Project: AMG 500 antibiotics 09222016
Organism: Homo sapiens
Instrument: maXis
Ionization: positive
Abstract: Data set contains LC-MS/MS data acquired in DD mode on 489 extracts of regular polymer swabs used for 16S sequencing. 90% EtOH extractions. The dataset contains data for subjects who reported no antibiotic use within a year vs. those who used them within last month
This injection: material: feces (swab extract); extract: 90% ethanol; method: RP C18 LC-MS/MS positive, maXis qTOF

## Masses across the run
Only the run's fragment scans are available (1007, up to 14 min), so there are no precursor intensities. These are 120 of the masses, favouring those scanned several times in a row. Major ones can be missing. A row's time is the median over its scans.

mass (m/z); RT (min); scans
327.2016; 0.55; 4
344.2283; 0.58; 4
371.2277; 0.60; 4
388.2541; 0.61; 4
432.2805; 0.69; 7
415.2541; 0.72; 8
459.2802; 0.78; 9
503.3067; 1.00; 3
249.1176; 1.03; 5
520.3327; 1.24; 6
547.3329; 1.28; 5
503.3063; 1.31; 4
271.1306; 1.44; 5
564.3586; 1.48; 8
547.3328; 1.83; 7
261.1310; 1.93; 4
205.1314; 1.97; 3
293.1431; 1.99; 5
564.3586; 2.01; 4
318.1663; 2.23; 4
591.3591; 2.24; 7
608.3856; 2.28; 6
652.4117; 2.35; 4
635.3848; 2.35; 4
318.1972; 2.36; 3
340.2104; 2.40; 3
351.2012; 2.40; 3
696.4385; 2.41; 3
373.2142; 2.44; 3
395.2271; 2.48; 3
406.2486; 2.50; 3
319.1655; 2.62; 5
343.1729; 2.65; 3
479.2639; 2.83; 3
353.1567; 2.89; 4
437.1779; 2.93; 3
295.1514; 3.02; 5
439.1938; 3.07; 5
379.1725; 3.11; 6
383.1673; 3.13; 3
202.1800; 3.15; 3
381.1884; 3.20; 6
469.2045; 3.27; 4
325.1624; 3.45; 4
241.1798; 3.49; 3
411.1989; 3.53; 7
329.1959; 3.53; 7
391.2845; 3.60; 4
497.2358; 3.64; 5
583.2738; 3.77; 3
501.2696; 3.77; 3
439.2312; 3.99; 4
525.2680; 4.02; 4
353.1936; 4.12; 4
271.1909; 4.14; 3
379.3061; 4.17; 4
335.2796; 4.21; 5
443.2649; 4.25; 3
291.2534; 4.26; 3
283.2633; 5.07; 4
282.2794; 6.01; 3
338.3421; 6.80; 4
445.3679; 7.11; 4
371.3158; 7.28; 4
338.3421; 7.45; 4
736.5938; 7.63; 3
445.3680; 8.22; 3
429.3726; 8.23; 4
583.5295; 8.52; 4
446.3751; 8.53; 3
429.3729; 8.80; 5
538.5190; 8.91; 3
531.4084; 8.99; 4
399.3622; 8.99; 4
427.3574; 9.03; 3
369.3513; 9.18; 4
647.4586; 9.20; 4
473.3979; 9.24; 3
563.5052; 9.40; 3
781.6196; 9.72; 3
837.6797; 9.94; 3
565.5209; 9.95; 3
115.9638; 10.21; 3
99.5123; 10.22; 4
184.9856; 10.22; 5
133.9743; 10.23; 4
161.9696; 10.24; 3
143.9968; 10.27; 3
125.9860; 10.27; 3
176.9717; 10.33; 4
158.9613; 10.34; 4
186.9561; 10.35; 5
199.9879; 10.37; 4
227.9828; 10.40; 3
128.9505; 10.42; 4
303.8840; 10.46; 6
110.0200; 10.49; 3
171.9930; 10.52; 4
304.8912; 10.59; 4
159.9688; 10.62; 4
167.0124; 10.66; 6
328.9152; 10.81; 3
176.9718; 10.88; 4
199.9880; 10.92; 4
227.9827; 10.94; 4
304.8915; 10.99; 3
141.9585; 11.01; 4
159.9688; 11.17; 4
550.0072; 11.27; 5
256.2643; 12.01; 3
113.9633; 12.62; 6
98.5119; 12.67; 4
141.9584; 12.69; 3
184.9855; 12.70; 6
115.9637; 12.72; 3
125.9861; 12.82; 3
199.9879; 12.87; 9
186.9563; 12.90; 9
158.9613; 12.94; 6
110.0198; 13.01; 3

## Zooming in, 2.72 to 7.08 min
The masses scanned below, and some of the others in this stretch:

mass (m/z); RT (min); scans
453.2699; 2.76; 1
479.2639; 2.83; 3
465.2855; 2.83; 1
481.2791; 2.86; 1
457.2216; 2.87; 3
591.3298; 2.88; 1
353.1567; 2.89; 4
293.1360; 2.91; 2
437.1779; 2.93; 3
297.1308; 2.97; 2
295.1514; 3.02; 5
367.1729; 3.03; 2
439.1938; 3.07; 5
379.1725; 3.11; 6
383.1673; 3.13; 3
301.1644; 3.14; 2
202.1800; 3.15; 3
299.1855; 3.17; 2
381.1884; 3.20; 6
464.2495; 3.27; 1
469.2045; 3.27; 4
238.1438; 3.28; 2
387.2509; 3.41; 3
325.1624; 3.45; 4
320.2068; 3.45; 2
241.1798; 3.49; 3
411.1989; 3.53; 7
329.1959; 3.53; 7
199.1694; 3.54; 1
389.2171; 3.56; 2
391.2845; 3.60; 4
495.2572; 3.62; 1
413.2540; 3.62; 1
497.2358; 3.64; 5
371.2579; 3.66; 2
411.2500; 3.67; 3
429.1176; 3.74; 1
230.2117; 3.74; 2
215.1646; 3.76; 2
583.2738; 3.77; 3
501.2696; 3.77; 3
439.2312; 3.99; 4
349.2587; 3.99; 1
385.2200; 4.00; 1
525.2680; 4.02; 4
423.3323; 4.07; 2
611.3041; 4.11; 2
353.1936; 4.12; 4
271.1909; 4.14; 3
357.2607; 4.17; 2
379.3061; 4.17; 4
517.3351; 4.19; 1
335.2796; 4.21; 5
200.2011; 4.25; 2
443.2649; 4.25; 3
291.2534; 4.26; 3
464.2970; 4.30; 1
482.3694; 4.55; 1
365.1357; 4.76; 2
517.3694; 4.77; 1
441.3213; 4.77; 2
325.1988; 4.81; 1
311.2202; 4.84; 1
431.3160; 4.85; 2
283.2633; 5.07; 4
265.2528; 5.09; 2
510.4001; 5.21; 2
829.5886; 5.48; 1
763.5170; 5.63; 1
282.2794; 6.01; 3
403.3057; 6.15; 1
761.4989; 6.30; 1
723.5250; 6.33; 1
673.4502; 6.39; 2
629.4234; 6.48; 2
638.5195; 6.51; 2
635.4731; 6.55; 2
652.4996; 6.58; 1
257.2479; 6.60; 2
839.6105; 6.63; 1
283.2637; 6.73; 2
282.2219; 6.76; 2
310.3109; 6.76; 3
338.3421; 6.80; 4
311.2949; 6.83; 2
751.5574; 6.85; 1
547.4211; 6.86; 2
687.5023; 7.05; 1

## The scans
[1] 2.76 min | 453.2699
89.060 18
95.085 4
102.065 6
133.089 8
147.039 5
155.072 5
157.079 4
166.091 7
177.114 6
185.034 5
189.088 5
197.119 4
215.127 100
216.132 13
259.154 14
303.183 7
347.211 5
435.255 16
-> Best ion formula, uncertain: C21H41O10+. A better scan would help confirm this. Estimated probability 0.72.
Peak assignments: 435.255 C21H39O9+ (H2O lost); 259.154 C13H23O5+ (C8H18O5 lost); 215.127 C11H19O4+; 95.085 C7H11+; 89.060 C4H9O2+
Possible structures for C21H40O10 [M+H]+ (probability): C#CCOCCOCCOCCOCCOCCOCCOCCOCCOCCO (24%); not listed (76%)

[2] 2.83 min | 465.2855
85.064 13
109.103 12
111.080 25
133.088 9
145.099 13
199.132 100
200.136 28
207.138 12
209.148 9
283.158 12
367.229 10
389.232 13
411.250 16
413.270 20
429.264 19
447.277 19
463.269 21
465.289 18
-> Best ion formula, uncertain: C26H41O7+. Estimated probability 0.59.
Peak assignments: 429.264 C26H37O5+ (2 H2O lost); 411.250 C26H35O4+ (3 H2O lost); 389.232 C23H33O5+ (C3H8O2 lost); 207.138 C13H19O2+; 199.132 C11H19O3+; 111.080 C7H11O+; 85.064 C5H9O+

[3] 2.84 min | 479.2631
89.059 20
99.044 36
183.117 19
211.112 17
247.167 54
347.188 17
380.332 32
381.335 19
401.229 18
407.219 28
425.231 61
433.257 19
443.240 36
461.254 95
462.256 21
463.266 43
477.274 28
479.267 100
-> Precursor loses 2 H2O to 443.240, CH2O2 to 433.257, 3 H2O to 425.231. By mass alone: 89.059 C4H9O2+. Commonly read as 89.059 (polyethylene glycol unit), though other structures fit. Formula candidates: C27H35N4O4+, score 0.13. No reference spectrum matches.

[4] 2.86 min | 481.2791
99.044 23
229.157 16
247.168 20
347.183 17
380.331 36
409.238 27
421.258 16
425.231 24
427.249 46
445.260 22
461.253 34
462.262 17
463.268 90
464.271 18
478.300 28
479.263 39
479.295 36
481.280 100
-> Best ion formula, uncertain: C26H41O8+. A better scan would help confirm this.

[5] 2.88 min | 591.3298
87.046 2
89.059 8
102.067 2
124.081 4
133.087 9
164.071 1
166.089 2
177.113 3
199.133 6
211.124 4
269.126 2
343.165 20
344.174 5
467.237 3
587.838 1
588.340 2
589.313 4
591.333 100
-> By mass alone: 89.059 C4H9O2+. Commonly read as 89.059 (polyethylene glycol unit), though other structures fit. No confident formula. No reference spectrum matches.

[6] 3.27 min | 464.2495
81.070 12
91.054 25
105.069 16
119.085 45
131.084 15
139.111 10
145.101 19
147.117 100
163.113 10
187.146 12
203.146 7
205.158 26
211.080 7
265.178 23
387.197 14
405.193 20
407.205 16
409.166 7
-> Best ion formula, uncertain: C21H38NO10+. Estimated probability 0.59.
Peak assignments: 265.178 C16H25O3+ (C5H13NO7 lost); 211.080 C7H15O7+; 205.158 C14H21O+; 147.117 C11H15+; 145.101 C11H13+; 139.111 C9H15O+; 119.085 C9H11+; 105.069 C8H9+; 91.054 C7H7+; 81.070 C6H9+
Possible structures for C21H34O10 [M+NH4]+ (probability): CC(=CCC(COC1OC(CO)C(O)C(O)C1O)C(C)C(=O)O)CC1CC(C)C(=O)O1 (10%); not listed (90%)

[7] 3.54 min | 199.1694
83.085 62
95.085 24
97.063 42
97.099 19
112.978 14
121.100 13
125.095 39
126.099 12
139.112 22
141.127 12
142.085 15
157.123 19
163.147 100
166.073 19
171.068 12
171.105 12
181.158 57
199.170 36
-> Ion C12H23O2+, likely [M+H]+ of C12H22O2; structure open. Estimated probability 0.79.
Peak assignments: 199.170 precursor; 181.158 C12H21O+ (H2O lost); 163.147 C12H19+ (2 H2O lost); 157.123 C9H17O2+ (C3H6 lost); 141.127 C9H17O+ (C3H6O lost); 139.112 C9H15O+ (C3H8O lost); 125.095 C8H13O+ (C4H10O lost); 95.085 C7H11+ (C5H12O2 lost); 83.085 C6H11+ (C6H12O2 lost)
Possible structures for C12H22O2 [M+H]+ (probability): 5-Dodecanolide, CCCCCCCC1CCCC(=O)O1 (21%); 7-Hexyloxepan-2-one, CCCCCCC1CCCCC(=O)O1 (10%); gamma-Dodecalactone, CCCCCCCCC1CCC(=O)O1 (4%); not listed (65%)

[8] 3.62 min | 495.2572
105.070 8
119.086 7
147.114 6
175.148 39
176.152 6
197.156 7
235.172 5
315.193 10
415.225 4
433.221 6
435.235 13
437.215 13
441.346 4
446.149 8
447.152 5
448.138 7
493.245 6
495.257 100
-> Best ion formula, uncertain: C24H40NaO9+. A better scan would help confirm this. Estimated probability 0.76.
Peak assignments: 495.257 precursor; 315.193 C18H28NaO3+ (C6H12O6 lost); 175.148 C13H19+; 119.086 C9H11+; 105.070 C8H9+

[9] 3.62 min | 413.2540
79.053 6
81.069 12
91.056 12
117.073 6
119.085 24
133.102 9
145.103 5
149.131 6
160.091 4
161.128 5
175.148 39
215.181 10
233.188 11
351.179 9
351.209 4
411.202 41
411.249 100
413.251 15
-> Best ion formula, uncertain: C22H37O7+. A better scan would help confirm this. Some main peaks are unassigned, so the spectrum may be mixed.

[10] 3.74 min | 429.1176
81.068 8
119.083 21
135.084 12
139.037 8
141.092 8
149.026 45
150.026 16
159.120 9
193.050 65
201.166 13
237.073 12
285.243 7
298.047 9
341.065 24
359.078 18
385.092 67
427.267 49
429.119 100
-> Best ion formula, uncertain: C22H21O9+. A better scan would help confirm this.

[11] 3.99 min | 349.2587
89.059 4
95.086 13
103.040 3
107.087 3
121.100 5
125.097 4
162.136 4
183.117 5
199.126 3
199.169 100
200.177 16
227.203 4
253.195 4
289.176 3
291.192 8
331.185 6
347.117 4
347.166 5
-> By mass alone: 95.086 C7H11+. Formula candidates: C18H37O6+, score 0.47. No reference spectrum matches.

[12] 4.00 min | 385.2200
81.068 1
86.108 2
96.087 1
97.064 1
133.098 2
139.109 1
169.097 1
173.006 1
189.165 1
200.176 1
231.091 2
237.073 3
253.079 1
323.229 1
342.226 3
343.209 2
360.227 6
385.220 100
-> Precursor loses C2H2O to 343.209. No confident formula. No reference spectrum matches.

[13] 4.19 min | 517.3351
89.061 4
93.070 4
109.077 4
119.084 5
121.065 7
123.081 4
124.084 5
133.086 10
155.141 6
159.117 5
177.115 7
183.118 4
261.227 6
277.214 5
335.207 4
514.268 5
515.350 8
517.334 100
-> By mass alone: 159.117 C12H15+, 133.086 C6H13O3+, 123.081 C8H11O+, 121.065 C8H9O+, 93.070 C7H9+. Commonly read as 133.086 (polyethylene glycol unit), though other structures fit. No confident formula. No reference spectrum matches.

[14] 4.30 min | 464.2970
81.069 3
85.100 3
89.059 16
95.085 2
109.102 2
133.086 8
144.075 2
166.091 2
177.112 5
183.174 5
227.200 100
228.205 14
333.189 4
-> By mass alone: 133.086 C6H13O3+, 89.059 C4H9O2+. Commonly read as 89.059 (polyethylene glycol unit), though other structures fit. No confident formula. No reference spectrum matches.

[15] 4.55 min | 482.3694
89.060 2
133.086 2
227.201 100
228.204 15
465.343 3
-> [M+NH4]+ of C24H48O8; probably CCCCCCCCCCCC(=O)OCCOCCOCCOCCOCCOCCO or a near isomer. Estimated probability 0.77. Likely class: Fatty Acyls.
Peak assignments: 227.201 C14H27O2+

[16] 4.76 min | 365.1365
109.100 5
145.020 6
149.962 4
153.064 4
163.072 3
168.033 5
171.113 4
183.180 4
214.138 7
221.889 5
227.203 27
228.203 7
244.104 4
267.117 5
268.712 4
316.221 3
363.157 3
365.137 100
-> Composition C20H22NaO5+; not identified further. Another ion of the same compound would help confirm this.

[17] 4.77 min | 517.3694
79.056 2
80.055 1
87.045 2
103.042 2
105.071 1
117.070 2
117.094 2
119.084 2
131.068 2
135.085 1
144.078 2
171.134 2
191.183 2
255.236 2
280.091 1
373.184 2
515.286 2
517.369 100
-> Best ion formula, uncertain: C26H54NaO8+. Another ion of the same compound would help confirm this.

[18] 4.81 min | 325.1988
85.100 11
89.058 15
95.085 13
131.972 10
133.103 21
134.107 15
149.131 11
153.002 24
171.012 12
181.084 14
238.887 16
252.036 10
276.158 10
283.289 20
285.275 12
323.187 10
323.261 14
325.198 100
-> Composition C16H30NaO5+; not identified further. Another ion of the same compound would help confirm this.

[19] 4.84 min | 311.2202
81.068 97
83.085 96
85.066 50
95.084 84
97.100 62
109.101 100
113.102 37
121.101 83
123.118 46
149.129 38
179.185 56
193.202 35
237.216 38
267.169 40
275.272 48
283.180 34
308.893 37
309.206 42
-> By mass alone: 121.101 C9H13+, 109.101 C8H13+, 97.100 C7H13+, 85.066 C5H9O+, 83.085 C6H11+. No confident formula. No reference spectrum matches.

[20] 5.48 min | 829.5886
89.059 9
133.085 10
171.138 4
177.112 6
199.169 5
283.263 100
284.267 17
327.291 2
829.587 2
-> Tentatively CCCCCCCCCCCCCCCC(=O)OCCOCCOCCOCCOCCOCCOCCOCCOCCOCCOCCOCCOCCO or a related isomer (C42H84O15, [M+H]+). Estimated probability 0.65.
Peak assignments: 829.587 precursor; 283.263 C18H35O2+; 199.169 C12H23O2+; 177.112 C8H17O4+; 171.138 C10H19O2+; 133.085 C6H13O3+; 89.059 C4H9O2+

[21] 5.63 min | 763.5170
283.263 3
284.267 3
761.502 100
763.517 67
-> Best ion formula, uncertain: C38H76NaO13+. Another ion of the same compound would help confirm this.

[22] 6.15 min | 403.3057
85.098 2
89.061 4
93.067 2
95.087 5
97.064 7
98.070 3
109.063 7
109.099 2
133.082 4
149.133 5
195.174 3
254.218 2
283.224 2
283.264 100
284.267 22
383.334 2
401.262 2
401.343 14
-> Tentatively Span 40, CCCCCCCCCCCCCCCC(=O)OCC(O)C1OCC(O)C1O or a related isomer (C22H42O6, [M+H]+). Another ion of the same compound would help confirm this. Estimated probability 0.69.
Peak assignments: 283.264 C18H35O2+ (C4H8O4 lost); 97.064 C6H9O+

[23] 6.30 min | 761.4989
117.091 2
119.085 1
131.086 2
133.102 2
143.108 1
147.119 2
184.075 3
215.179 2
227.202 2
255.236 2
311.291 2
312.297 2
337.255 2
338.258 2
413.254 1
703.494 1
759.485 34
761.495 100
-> Best ion formula, uncertain: C38H74NaO13+. A better scan would help confirm this.

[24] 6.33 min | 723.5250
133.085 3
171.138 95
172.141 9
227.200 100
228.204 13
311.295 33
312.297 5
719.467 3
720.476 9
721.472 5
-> Tentatively CCCCCCCCCCCC(=O)OCCOCCOCCOCCOCCOCCOCCOCCOCCOC(=O)CCCCCCC or a related isomer (C38H74O12, [M+H]+). Estimated probability 0.67.
Peak assignments: 311.295 C20H39O2+; 227.200 C14H27O2+; 171.138 C10H19O2+

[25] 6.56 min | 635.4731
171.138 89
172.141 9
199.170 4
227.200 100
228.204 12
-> Tentatively CCCCCCCCCCCC(=O)OCCOCCOCCOCCOCCOCCOCCOC(=O)CCCCCCC or a related isomer (C34H66O10, [M+H]+). Estimated probability 0.69.
Peak assignments: 227.200 C14H27O2+; 171.138 C10H19O2+

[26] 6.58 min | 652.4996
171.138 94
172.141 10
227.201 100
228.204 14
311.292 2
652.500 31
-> Appears at about the same time as scan 25, and together they fit one molecule, C34H66O10, as [M+H]+ there and [M+NH4]+ here. Tentatively CCCCCCCCCCCC(=O)OCCOCCOCCOCCOCCOCCOCCOC(=O)CCCCCCC or a related isomer (C34H66O10, [M+NH4]+). Estimated probability 0.51. Likely class: Fatty Acyls.
Peak assignments: 652.500 precursor; 227.201 C14H27O2+; 171.138 C10H19O2+

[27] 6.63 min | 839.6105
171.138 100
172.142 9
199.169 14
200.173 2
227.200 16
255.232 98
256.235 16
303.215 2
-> Best ion formula, uncertain: C44H87O14+. Another ion of the same compound would help confirm this. Estimated probability 0.79.
Peak assignments: 255.232 C16H31O2+; 227.200 C14H27O2+; 199.169 C12H23O2+; 171.138 C10H19O2+

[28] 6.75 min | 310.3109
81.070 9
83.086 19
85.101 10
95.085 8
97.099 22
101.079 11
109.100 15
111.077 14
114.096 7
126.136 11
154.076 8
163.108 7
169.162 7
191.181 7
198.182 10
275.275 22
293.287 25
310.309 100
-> Best ion formula, uncertain: C20H40NO+.

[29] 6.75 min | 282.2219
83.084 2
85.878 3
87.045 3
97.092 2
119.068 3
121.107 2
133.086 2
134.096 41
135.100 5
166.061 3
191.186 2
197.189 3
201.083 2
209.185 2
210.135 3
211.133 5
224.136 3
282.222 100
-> Tentatively DBDPA, CC(C)(C)c1ccc(Nc2ccc(C(C)(C)C)cc2)cc1 (C20H27N, [M+H]+). Estimated probability 0.52. Likely class: Benzene and substituted derivatives.
Peak assignments: 282.222 precursor; 134.096 C9H12N+ (C11H16 lost)
Possible structures for C20H27N [M+H]+ (probability): DBDPA, CC(C)(C)c1ccc(Nc2ccc(C(C)(C)C)cc2)cc1 (52%); N-phenyl-4-(2,4,4-trimethylpentan-2-yl)aniline, CC(C)(C)CC(C)(C)c1ccc(Nc2ccccc2)cc1 (8%); not listed (40%)

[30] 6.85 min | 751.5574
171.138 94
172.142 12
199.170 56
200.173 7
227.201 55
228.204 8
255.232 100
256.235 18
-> Best ion formula, uncertain: C40H79O12+. Estimated probability 0.50.
Peak assignments: 255.232 C16H31O2+; 227.201 C14H27O2+; 199.170 C12H23O2+; 171.138 C10H19O2+
Possible structures for C40H78O12 [M+H]+ (probability): CCCCCCCCCCCCCC(=O)OCCOCCOCCOCCOCCOCCOCCOCCOCCOC(=O)CCCCCCC (in silico) (23%); not listed (77%)

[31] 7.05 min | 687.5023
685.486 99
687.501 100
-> Ion C36H72NaO10+, likely [M+Na]+ of C36H72O10; structure open.

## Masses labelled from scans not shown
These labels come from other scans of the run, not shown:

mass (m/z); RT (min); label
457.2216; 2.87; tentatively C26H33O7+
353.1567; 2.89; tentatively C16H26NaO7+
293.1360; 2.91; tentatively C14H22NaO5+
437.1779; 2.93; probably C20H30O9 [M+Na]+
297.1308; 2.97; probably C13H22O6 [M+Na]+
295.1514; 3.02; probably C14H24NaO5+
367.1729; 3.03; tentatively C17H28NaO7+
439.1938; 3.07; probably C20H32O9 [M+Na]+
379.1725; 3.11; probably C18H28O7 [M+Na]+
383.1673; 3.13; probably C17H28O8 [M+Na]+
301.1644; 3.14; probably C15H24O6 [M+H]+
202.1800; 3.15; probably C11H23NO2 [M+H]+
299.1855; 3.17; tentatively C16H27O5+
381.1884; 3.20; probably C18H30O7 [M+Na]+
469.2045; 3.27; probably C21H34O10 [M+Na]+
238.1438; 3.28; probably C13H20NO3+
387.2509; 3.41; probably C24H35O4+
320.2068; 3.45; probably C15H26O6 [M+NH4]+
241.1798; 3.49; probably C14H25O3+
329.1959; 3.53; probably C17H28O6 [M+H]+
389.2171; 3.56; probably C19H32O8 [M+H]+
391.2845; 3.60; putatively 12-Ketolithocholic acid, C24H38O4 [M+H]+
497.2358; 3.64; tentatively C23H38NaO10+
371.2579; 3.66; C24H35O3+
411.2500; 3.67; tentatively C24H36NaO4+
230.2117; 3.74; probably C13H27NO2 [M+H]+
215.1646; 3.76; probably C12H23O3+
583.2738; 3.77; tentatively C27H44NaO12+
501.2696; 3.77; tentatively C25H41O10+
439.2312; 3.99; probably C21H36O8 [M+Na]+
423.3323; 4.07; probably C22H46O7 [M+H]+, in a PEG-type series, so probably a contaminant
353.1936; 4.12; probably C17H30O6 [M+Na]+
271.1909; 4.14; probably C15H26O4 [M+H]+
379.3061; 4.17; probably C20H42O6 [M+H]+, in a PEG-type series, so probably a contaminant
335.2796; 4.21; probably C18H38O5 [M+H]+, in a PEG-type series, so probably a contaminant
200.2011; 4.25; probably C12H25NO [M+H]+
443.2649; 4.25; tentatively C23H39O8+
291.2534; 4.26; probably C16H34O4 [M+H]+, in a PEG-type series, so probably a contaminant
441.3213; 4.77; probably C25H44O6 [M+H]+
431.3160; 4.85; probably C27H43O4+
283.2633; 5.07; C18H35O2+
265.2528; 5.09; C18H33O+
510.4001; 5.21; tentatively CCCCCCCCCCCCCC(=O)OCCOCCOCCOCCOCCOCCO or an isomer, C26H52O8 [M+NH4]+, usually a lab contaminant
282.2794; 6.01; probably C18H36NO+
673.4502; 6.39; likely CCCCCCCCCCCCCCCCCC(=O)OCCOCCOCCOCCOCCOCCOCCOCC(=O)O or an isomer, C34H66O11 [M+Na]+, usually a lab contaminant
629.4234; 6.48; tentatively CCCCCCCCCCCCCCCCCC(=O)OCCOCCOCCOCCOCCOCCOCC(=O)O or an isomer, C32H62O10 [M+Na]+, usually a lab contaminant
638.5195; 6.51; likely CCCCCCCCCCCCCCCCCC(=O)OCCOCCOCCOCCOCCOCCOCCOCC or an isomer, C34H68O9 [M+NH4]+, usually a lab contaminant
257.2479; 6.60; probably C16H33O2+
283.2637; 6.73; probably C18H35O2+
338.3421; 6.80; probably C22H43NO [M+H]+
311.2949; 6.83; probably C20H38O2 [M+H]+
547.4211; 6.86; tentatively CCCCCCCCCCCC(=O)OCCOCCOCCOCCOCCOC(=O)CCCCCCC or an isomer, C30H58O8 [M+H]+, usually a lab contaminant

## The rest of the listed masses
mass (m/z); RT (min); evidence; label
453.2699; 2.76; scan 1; tentatively C21H41O10+
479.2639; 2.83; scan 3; not assigned
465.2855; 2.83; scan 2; tentatively C26H41O7+
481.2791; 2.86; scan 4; tentatively C26H41O8+
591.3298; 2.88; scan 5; not assigned
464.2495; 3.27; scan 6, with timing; probably [M+NH4]+ of the molecule that gives 469.2045 (C21H34O10)
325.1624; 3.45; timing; probably [M+Na]+ of the molecule that gives 320.2068 (C15H26O6)
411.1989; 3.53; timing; probably [M+Na]+ of the molecule that gives 389.2171 (C19H32O8)
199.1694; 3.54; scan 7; probably C12H22O2 [M+H]+
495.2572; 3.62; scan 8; tentatively C24H40NaO9+
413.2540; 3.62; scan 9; tentatively C22H37O7+ (the spectrum may be mixed)
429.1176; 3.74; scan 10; tentatively C22H21O9+
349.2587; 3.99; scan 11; not assigned
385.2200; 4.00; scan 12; not assigned
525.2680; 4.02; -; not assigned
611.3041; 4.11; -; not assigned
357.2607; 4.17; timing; probably [M+Na]+ of the molecule that gives 335.2796 (C18H38O5), in a PEG-type series, so probably a contaminant
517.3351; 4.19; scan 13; not assigned
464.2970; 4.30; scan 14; not assigned
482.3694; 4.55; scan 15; likely CCCCCCCCCCCC(=O)OCCOCCOCCOCCOCCOCCO or an isomer, C24H48O8 [M+NH4]+, usually a lab contaminant
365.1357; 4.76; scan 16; probably C20H22NaO5+
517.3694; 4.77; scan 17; tentatively C26H54NaO8+
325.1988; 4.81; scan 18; probably C16H30NaO5+
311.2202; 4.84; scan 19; not assigned
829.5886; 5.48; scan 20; tentatively CCCCCCCCCCCCCCCC(=O)OCCOCCOCCOCCOCCOCCOCCOCCOCCOCCOCCOCCOCCO or an isomer, C42H84O15 [M+H]+, usually a lab contaminant
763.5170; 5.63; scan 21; tentatively C38H76NaO13+
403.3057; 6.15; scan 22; tentatively Span 40 or an isomer, C22H42O6 [M+H]+, usually a lab contaminant
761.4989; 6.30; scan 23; tentatively C38H74NaO13+
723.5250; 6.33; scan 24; tentatively CCCCCCCCCCCC(=O)OCCOCCOCCOCCOCCOCCOCCOCCOCCOC(=O)CCCCCCC or an isomer, C38H74O12 [M+H]+, usually a lab contaminant
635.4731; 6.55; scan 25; tentatively CCCCCCCCCCCC(=O)OCCOCCOCCOCCOCCOCCOCCOC(=O)CCCCCCC or an isomer, C34H66O10 [M+H]+, usually a lab contaminant
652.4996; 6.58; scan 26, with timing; probably [M+NH4]+ of the molecule that gives 635.4731 (C34H66O10), usually a lab contaminant
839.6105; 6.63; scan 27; tentatively C44H87O14+
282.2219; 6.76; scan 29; tentatively DBDPA, C20H27N [M+H]+, usually a lab contaminant
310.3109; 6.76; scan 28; tentatively C20H40NO+
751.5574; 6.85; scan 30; tentatively C40H79O12+, in a PEG-type series, so probably a contaminant
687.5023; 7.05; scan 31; probably C36H72O10 [M+Na]+

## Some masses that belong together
- At 3.27 min, 2 masses probably come from one molecule, C21H34O10: 469.2045 [M+Na]+ and 464.2495 [M+NH4]+.
- At 3.45 min, 2 masses probably come from one molecule, C15H26O6: 320.2068 [M+NH4]+ and 325.1624 [M+Na]+.
- At 3.56 min, 2 masses probably come from one molecule, C19H32O8: 389.2171 [M+H]+ and 411.1989 [M+Na]+.
- At 4.21 min, 2 masses probably come from one molecule, C18H38O5, in a PEG-type series, so probably a contaminant: 335.2796 [M+H]+ and 357.2607 [M+Na]+.
- At 6.55 min, 2 masses probably come from one molecule, tentatively CCCCCCCCCCCC(=O)OCCOCCOCCOCCOCCOCCOCCOC(=O)CCCCCCC or an isomer (C34H66O10), usually a lab contaminant: 635.4731 [M+H]+ and 652.4996 [M+NH4]+.